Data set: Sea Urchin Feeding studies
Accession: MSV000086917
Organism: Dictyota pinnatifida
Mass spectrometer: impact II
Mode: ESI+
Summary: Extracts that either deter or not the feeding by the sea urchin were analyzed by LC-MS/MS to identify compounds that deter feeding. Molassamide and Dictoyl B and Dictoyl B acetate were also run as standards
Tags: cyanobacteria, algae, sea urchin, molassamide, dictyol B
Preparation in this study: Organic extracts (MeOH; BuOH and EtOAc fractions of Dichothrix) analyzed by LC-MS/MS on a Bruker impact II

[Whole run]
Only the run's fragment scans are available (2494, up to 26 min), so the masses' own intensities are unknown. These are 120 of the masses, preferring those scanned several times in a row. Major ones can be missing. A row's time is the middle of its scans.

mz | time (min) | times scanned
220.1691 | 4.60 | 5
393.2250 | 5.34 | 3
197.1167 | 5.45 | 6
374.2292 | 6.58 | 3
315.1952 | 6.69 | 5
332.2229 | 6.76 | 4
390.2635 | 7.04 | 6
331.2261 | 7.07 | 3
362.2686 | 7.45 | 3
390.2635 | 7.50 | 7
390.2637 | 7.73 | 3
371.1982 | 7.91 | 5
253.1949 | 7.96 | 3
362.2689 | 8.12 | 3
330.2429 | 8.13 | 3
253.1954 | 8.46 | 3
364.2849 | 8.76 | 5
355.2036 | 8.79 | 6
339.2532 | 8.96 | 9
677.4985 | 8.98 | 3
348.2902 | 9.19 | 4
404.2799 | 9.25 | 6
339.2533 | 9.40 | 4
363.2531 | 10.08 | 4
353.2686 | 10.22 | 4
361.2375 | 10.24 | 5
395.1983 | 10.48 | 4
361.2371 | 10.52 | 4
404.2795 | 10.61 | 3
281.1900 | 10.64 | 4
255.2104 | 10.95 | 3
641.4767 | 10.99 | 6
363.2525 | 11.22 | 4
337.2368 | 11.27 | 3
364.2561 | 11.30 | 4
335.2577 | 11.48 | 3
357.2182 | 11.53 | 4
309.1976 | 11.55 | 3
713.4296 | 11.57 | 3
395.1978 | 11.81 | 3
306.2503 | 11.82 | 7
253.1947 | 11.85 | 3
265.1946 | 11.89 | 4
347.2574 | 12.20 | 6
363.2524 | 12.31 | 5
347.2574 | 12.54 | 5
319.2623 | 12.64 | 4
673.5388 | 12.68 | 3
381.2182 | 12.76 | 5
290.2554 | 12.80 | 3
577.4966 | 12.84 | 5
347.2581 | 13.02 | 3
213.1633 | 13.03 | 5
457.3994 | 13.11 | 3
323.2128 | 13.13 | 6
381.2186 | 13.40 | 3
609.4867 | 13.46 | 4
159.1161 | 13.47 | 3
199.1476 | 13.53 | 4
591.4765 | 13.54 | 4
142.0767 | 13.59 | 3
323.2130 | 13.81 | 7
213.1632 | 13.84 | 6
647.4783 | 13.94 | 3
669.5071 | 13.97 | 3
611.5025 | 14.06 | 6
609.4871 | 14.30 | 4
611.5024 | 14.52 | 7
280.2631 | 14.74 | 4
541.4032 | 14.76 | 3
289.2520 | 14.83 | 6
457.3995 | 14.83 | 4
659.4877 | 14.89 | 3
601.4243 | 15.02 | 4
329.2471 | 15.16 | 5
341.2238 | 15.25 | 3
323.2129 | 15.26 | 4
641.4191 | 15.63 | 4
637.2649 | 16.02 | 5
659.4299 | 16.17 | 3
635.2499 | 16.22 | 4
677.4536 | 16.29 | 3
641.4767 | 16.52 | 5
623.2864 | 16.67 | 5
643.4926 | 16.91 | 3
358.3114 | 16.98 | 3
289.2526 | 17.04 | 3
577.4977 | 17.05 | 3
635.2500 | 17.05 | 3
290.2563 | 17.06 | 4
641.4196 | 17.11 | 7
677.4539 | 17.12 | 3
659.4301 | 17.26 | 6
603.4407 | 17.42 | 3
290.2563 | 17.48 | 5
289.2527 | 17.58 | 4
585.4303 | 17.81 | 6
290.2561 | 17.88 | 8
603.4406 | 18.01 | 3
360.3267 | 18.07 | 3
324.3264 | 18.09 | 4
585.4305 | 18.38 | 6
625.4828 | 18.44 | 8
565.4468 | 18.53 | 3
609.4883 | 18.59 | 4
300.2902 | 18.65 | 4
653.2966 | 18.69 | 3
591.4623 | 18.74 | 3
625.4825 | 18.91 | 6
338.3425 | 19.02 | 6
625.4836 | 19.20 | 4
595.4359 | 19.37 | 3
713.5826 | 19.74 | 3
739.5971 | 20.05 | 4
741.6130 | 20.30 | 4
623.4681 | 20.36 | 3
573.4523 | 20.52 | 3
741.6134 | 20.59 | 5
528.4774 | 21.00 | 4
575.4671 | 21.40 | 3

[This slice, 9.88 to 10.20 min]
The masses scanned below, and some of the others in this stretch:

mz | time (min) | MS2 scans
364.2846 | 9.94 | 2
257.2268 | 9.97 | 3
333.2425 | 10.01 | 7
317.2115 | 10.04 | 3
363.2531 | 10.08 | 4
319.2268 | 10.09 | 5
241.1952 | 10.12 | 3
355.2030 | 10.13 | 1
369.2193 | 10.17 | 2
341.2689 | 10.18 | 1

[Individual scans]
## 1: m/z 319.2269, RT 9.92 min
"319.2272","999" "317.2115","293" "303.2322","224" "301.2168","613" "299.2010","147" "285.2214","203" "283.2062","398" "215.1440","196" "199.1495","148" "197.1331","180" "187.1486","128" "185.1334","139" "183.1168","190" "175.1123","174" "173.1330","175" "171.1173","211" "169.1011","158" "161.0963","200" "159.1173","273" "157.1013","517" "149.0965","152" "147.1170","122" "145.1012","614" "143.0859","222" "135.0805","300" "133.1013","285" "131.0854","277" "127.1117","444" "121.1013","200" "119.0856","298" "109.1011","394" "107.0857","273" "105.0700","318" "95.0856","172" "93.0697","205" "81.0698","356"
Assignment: Composition C20H31O3+; not identified further. Estimated probability 1.00.
Fragment ions: 319.2272: C20H31O3+ precursor | 301.2168: C20H29O2+ (loss of H2O) | 283.2062: C20H27O+ (loss of 2 H2O) | 161.0963: C11H13O+ | 149.0965: C10H13O+ | 135.0805: C9H11O+ | 119.0856: C9H11+ | 109.1011: C8H13+ | 107.0857: C8H11+ | 105.0700: C8H9+ | 95.0856: C7H11+ | 93.0697: C7H9+ | 81.0698: C6H9+

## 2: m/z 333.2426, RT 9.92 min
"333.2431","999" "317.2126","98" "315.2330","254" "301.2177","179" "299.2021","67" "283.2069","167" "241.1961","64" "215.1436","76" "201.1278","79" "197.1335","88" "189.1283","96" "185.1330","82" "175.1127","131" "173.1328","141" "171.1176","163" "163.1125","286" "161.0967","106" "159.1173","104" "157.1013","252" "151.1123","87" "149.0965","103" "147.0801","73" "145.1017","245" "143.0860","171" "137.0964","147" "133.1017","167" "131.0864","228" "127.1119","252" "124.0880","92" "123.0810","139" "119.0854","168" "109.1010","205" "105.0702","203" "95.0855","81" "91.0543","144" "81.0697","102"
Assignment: Composition C21H33O3+; not identified further. This scan alone may not settle the call. Estimated probability 0.97.
Fragment ions: 333.2431: C21H33O3+ precursor | 215.1436: C15H19O+ | 201.1278: C14H17O+ | 161.0967: C11H13O+ | 151.1123: C10H15O+ | 149.0965: C10H13O+ | 147.0801: C10H11O+ | 137.0964: C9H13O+ | 123.0810: C8H11O+ | 119.0854: C9H11+ | 109.1010: C8H13+ | 105.0702: C8H9+ | 95.0855: C7H11+ | 91.0543: C7H7+ | 81.0697: C6H9+

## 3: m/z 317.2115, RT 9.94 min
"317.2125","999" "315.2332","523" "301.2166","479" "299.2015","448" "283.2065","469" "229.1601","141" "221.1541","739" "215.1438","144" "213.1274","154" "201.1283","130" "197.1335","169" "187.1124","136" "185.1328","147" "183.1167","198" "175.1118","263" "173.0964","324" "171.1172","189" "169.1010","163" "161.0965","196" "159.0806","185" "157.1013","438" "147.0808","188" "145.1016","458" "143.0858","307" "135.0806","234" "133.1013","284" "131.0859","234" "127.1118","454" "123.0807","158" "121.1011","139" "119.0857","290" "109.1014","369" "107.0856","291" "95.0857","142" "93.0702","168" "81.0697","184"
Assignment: Mass differences fit H2O to 299.2015. Small ions: 135.0806 C9H11O+, 123.0807 C8H11O+, 119.0857 C9H11+, 109.1014 C8H13+, 107.0856 C8H11+, 95.0857 C7H11+, 93.0702 C7H9+, 81.0697 C6H9+. No formula scored well. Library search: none.

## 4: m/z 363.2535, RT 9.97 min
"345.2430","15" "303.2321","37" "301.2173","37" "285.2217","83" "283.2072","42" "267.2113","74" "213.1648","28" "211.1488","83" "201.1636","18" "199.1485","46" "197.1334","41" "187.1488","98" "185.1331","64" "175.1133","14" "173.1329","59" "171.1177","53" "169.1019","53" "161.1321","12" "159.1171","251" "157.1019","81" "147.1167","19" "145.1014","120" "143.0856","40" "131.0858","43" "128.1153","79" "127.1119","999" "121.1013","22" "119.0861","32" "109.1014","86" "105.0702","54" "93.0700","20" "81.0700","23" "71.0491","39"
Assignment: Composition C22H35O4+; not identified further. Estimated probability 1.00.
Fragment ions: 285.2217: C20H29O+ (loss of C2H6O3) | 267.2113: C20H27+ | 109.1014: C8H13+ | 105.0702: C8H9+

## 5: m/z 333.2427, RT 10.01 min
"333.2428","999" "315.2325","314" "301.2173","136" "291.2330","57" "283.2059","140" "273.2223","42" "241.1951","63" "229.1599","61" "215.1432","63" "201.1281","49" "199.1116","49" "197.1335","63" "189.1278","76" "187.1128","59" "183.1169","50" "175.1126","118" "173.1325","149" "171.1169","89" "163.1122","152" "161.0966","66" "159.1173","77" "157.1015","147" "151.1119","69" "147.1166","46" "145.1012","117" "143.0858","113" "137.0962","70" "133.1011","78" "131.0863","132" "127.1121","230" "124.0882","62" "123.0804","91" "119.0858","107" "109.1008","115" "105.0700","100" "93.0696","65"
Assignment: Composition C21H33O3+; not identified further. Estimated probability 0.99.
Fragment ions: 333.2428: C21H33O3+ precursor | 315.2325: C21H31O2+ (loss of H2O) | 283.2059: C20H27O+ | 241.1951: C18H25+ (loss of C3H8O3) | 215.1432: C15H19O+ | 189.1278: C13H17O+ | 163.1122: C11H15O+ | 161.0966: C11H13O+ | 151.1119: C10H15O+ | 137.0962: C9H13O+ | 123.0804: C8H11O+ | 119.0858: C9H11+ | 109.1008: C8H13+ | 105.0700: C8H9+ | 93.0696: C7H9+

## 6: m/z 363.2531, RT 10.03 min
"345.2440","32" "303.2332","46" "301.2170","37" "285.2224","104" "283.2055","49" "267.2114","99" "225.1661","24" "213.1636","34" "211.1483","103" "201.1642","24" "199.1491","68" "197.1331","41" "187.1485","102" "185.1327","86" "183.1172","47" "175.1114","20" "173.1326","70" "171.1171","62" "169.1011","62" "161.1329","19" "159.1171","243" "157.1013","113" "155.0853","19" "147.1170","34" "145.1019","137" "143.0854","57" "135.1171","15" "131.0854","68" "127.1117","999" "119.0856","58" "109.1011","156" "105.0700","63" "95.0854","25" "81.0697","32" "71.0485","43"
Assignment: Composition C22H35O4+; not identified further. Estimated probability 1.00.
Fragment ions: 283.2055: C20H27O+ | 119.0856: C9H11+ | 109.1011: C8H13+ | 105.0700: C8H9+ | 71.0485: C4H7O+

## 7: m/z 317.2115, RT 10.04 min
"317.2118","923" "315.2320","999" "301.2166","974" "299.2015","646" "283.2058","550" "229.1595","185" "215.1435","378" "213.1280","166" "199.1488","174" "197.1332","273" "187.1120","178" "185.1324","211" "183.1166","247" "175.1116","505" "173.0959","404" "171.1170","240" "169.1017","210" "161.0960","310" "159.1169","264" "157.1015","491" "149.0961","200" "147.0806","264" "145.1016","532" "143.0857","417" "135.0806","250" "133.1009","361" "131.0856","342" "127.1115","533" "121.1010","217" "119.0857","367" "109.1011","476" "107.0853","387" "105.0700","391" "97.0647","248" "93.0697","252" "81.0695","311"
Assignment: Composition C20H29O3+; not identified further. Estimated probability 1.00.
Fragment ions: 317.2118: C20H29O3+ precursor | 215.1435: C15H19O+ | 187.1120: C13H15O+ | 175.1116: C12H15O+ | 173.0959: C12H13O+ | 161.0960: C11H13O+ | 149.0961: C10H13O+ | 147.0806: C10H11O+ | 135.0806: C9H11O+ | 119.0857: C9H11+ | 109.1011: C8H13+ | 107.0853: C8H11+ | 105.0700: C8H9+ | 97.0647: C6H9O+ | 93.0697: C7H9+ | 81.0695: C6H9+

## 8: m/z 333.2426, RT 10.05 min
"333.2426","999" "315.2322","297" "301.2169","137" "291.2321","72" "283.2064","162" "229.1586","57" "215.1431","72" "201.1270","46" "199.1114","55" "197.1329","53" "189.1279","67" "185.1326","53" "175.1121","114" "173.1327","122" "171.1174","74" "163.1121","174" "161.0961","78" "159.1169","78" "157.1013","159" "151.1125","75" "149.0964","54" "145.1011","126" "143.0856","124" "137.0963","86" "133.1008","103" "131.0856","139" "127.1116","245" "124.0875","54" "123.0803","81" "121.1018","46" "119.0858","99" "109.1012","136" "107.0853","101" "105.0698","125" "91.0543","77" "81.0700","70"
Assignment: Composition C21H33O3+; not identified further. Estimated probability 0.99.
Fragment ions: 333.2426: C21H33O3+ precursor | 315.2322: C21H31O2+ (loss of H2O) | 301.2169: C20H29O2+ (loss of CH4O) | 291.2321: C19H31O2+ (loss of C2H2O) | 229.1586: C16H21O+ | 215.1431: C15H19O+ | 201.1270: C14H17O+ | 175.1121: C12H15O+ | 163.1121: C11H15O+ | 161.0961: C11H13O+ | 149.0964: C10H13O+ | 137.0963: C9H13O+ | 123.0803: C8H11O+ | 119.0858: C9H11+ | 109.1012: C8H13+ | 107.0853: C8H11+ | 105.0698: C8H9+ | 91.0543: C7H7+ | 81.0700: C6H9+

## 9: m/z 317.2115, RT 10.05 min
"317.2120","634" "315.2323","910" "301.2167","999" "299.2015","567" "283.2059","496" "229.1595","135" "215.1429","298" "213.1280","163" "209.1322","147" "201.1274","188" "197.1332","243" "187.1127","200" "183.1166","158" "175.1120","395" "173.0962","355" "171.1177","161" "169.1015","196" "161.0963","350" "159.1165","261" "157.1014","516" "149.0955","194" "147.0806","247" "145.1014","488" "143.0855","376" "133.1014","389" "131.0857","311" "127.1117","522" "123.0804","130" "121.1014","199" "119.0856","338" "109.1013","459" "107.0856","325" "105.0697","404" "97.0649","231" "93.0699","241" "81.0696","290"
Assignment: Composition C20H29O3+; not identified further. Estimated probability 1.00.
Fragment ions: 317.2120: C20H29O3+ precursor | 215.1429: C15H19O+ | 201.1274: C14H17O+ | 175.1120: C12H15O+ | 173.0962: C12H13O+ | 161.0963: C11H13O+ | 149.0955: C10H13O+ | 147.0806: C10H11O+ | 123.0804: C8H11O+ | 119.0856: C9H11+ | 109.1013: C8H13+ | 107.0856: C8H11+ | 105.0697: C8H9+ | 97.0649: C6H9O+ | 93.0699: C7H9+ | 81.0696: C6H9+

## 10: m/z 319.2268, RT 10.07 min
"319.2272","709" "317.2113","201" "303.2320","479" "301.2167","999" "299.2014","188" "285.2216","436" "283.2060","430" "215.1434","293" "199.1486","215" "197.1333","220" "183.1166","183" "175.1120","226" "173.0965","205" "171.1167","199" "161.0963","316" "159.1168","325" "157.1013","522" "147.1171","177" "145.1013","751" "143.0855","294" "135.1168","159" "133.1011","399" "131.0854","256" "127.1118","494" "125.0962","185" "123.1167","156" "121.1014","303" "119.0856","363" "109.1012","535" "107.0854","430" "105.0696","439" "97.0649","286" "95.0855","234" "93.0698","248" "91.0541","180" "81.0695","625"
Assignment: Best ion formula, uncertain: C20H31O3+. Estimated probability 0.79.
Fragment ions: 319.2272: C20H31O3+ precursor | 301.2167: C20H29O2+ (loss of H2O) | 283.2060: C20H27O+ (loss of 2 H2O) | 215.1434: C15H19O+ | 175.1120: C12H15O+ | 173.0965: C12H13O+ | 161.0963: C11H13O+ | 135.1168: C10H15+ | 125.0962: C8H13O+ | 123.1167: C9H15+ | 119.0856: C9H11+ | 109.1012: C8H13+ | 107.0854: C8H11+ | 105.0696: C8H9+ | 97.0649: C6H9O+ | 95.0855: C7H11+ | 93.0698: C7H9+ | 91.0541: C7H7+ | 81.0695: C6H9+

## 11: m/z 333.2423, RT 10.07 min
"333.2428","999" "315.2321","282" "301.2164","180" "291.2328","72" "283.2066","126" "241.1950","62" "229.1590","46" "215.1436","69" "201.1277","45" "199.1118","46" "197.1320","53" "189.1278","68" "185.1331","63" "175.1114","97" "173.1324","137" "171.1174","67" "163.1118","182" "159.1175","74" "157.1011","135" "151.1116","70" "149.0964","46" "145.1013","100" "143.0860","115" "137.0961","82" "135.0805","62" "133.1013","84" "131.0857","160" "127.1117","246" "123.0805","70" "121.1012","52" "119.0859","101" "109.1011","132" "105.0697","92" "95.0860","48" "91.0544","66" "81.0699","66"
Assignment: Composition C21H33O3+; not identified further. Estimated probability 0.99.
Fragment ions: 333.2428: C21H33O3+ precursor | 315.2321: C21H31O2+ (loss of H2O) | 301.2164: C20H29O2+ (loss of CH4O) | 241.1950: C18H25+ (loss of C3H8O3) | 229.1590: C16H21O+ | 215.1436: C15H19O+ | 201.1277: C14H17O+ | 189.1278: C13H17O+ | 175.1114: C12H15O+ | 163.1118: C11H15O+ | 151.1116: C10H15O+ | 149.0964: C10H13O+ | 137.0961: C9H13O+ | 135.0805: C9H11O+ | 123.0805: C8H11O+ | 119.0859: C9H11+ | 109.1011: C8H13+ | 105.0697: C8H9+ | 95.0860: C7H11+ | 91.0544: C7H7+ | 81.0699: C6H9+

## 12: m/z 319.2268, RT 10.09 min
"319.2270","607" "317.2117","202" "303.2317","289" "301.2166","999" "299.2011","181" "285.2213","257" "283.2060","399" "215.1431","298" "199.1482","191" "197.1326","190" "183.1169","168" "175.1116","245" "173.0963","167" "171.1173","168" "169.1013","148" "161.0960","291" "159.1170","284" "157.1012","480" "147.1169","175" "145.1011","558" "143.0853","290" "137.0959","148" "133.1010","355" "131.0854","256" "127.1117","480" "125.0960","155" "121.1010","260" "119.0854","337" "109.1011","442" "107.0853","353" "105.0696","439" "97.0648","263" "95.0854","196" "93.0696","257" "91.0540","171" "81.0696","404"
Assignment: Composition C20H31O3+; not identified further. Estimated probability 1.00.
Fragment ions: 319.2270: C20H31O3+ precursor | 301.2166: C20H29O2+ (loss of H2O) | 283.2060: C20H27O+ (loss of 2 H2O) | 215.1431: C15H19O+ | 175.1116: C12H15O+ | 173.0963: C12H13O+ | 161.0960: C11H13O+ | 137.0959: C9H13O+ | 125.0960: C8H13O+ | 119.0854: C9H11+ | 109.1011: C8H13+ | 107.0853: C8H11+ | 105.0696: C8H9+ | 97.0648: C6H9O+ | 95.0854: C7H11+ | 93.0696: C7H9+ | 91.0540: C7H7+ | 81.0696: C6H9+

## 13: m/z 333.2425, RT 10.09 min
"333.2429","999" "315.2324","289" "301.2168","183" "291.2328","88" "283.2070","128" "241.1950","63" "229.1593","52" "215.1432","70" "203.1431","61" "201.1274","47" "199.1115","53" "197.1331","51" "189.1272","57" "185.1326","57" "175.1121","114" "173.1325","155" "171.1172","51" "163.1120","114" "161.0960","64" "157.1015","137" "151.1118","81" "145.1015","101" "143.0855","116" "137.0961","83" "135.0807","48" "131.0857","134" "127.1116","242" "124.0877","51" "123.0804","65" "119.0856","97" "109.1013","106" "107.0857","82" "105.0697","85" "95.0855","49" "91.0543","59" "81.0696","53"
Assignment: Composition C21H33O3+; not identified further. Estimated probability 0.99.
Fragment ions: 333.2429: C21H33O3+ precursor | 315.2324: C21H31O2+ (loss of H2O) | 301.2168: C20H29O2+ (loss of CH4O) | 241.1950: C18H25+ (loss of C3H8O3) | 215.1432: C15H19O+ | 203.1431: C14H19O+ | 201.1274: C14H17O+ | 189.1272: C13H17O+ | 175.1121: C12H15O+ | 163.1120: C11H15O+ | 161.0960: C11H13O+ | 151.1118: C10H15O+ | 137.0961: C9H13O+ | 135.0807: C9H11O+ | 123.0804: C8H11O+ | 119.0856: C9H11+ | 109.1013: C8H13+ | 107.0857: C8H11+ | 105.0697: C8H9+ | 95.0855: C7H11+ | 91.0543: C7H7+ | 81.0696: C6H9+

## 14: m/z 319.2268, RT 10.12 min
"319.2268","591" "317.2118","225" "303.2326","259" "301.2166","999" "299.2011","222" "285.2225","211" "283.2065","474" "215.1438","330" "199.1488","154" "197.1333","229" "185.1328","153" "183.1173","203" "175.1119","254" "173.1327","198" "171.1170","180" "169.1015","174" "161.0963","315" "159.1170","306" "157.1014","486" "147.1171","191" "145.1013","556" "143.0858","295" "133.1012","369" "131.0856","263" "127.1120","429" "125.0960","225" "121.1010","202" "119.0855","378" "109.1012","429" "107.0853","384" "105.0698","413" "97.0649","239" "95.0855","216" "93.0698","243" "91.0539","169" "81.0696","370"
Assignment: Composition C20H31O3+; not identified further. Estimated probability 1.00.
Fragment ions: 319.2268: C20H31O3+ precursor | 301.2166: C20H29O2+ (loss of H2O) | 175.1119: C12H15O+ | 161.0963: C11H13O+ | 125.0960: C8H13O+ | 119.0855: C9H11+ | 109.1012: C8H13+ | 107.0853: C8H11+ | 105.0698: C8H9+ | 97.0649: C6H9O+ | 95.0855: C7H11+ | 93.0698: C7H9+ | 91.0539: C7H7+ | 81.0696: C6H9+

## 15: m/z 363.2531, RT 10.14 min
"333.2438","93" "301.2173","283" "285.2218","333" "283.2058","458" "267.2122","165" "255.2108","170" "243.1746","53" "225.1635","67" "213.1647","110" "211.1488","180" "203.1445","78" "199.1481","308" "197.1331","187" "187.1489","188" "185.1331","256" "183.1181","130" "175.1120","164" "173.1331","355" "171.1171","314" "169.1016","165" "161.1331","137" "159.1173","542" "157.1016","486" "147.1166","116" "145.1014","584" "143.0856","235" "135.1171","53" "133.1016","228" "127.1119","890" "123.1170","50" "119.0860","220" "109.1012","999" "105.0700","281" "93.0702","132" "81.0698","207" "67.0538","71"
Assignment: Composition C22H35O4+; not identified further. Estimated probability 1.00.
Fragment ions: 285.2218: C20H29O+ (loss of C2H6O3) | 283.2058: C20H27O+ | 255.2108: C19H27+ | 243.1746: C17H23O+ | 175.1120: C12H15O+ | 135.1171: C10H15+ | 123.1170: C9H15+ | 119.0860: C9H11+ | 109.1012: C8H13+ | 105.0700: C8H9+ | 93.0702: C7H9+ | 81.0698: C6H9+ | 67.0538: C5H7+

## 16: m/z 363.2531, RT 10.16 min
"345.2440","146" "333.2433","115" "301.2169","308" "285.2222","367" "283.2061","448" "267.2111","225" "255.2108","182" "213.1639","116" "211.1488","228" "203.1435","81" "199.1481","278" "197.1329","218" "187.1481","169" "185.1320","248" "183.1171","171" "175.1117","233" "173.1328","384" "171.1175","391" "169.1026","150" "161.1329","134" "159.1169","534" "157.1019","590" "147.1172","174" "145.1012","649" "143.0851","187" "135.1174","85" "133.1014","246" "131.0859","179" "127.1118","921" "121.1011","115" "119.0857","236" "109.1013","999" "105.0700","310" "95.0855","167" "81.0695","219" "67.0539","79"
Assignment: Composition C22H35O4+; not identified further. Estimated probability 1.00.
Fragment ions: 301.2169: C20H29O2+ (loss of C2H6O2) | 283.2061: C20H27O+ | 267.2111: C20H27+ | 255.2108: C19H27+ | 213.1639: C16H21+ | 203.1435: C14H19O+ | 175.1117: C12H15O+ | 161.1329: C12H17+ | 135.1174: C10H15+ | 119.0857: C9H11+ | 109.1013: C8H13+ | 105.0700: C8H9+ | 95.0855: C7H11+ | 81.0695: C6H9+ | 67.0539: C5H7+

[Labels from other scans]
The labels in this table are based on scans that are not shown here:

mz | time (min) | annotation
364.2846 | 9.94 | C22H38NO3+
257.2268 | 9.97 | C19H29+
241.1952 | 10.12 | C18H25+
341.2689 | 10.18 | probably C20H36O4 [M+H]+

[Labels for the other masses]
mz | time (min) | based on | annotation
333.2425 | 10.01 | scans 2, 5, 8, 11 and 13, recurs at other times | probably C21H33O3+ (perhaps background, or a peak's tail)
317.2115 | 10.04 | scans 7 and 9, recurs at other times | C20H29O3+ (perhaps background, or a peak's tail)
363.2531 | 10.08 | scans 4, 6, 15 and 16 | C22H35O4+
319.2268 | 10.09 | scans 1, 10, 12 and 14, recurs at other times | C20H31O3+ (perhaps background, or a peak's tail)
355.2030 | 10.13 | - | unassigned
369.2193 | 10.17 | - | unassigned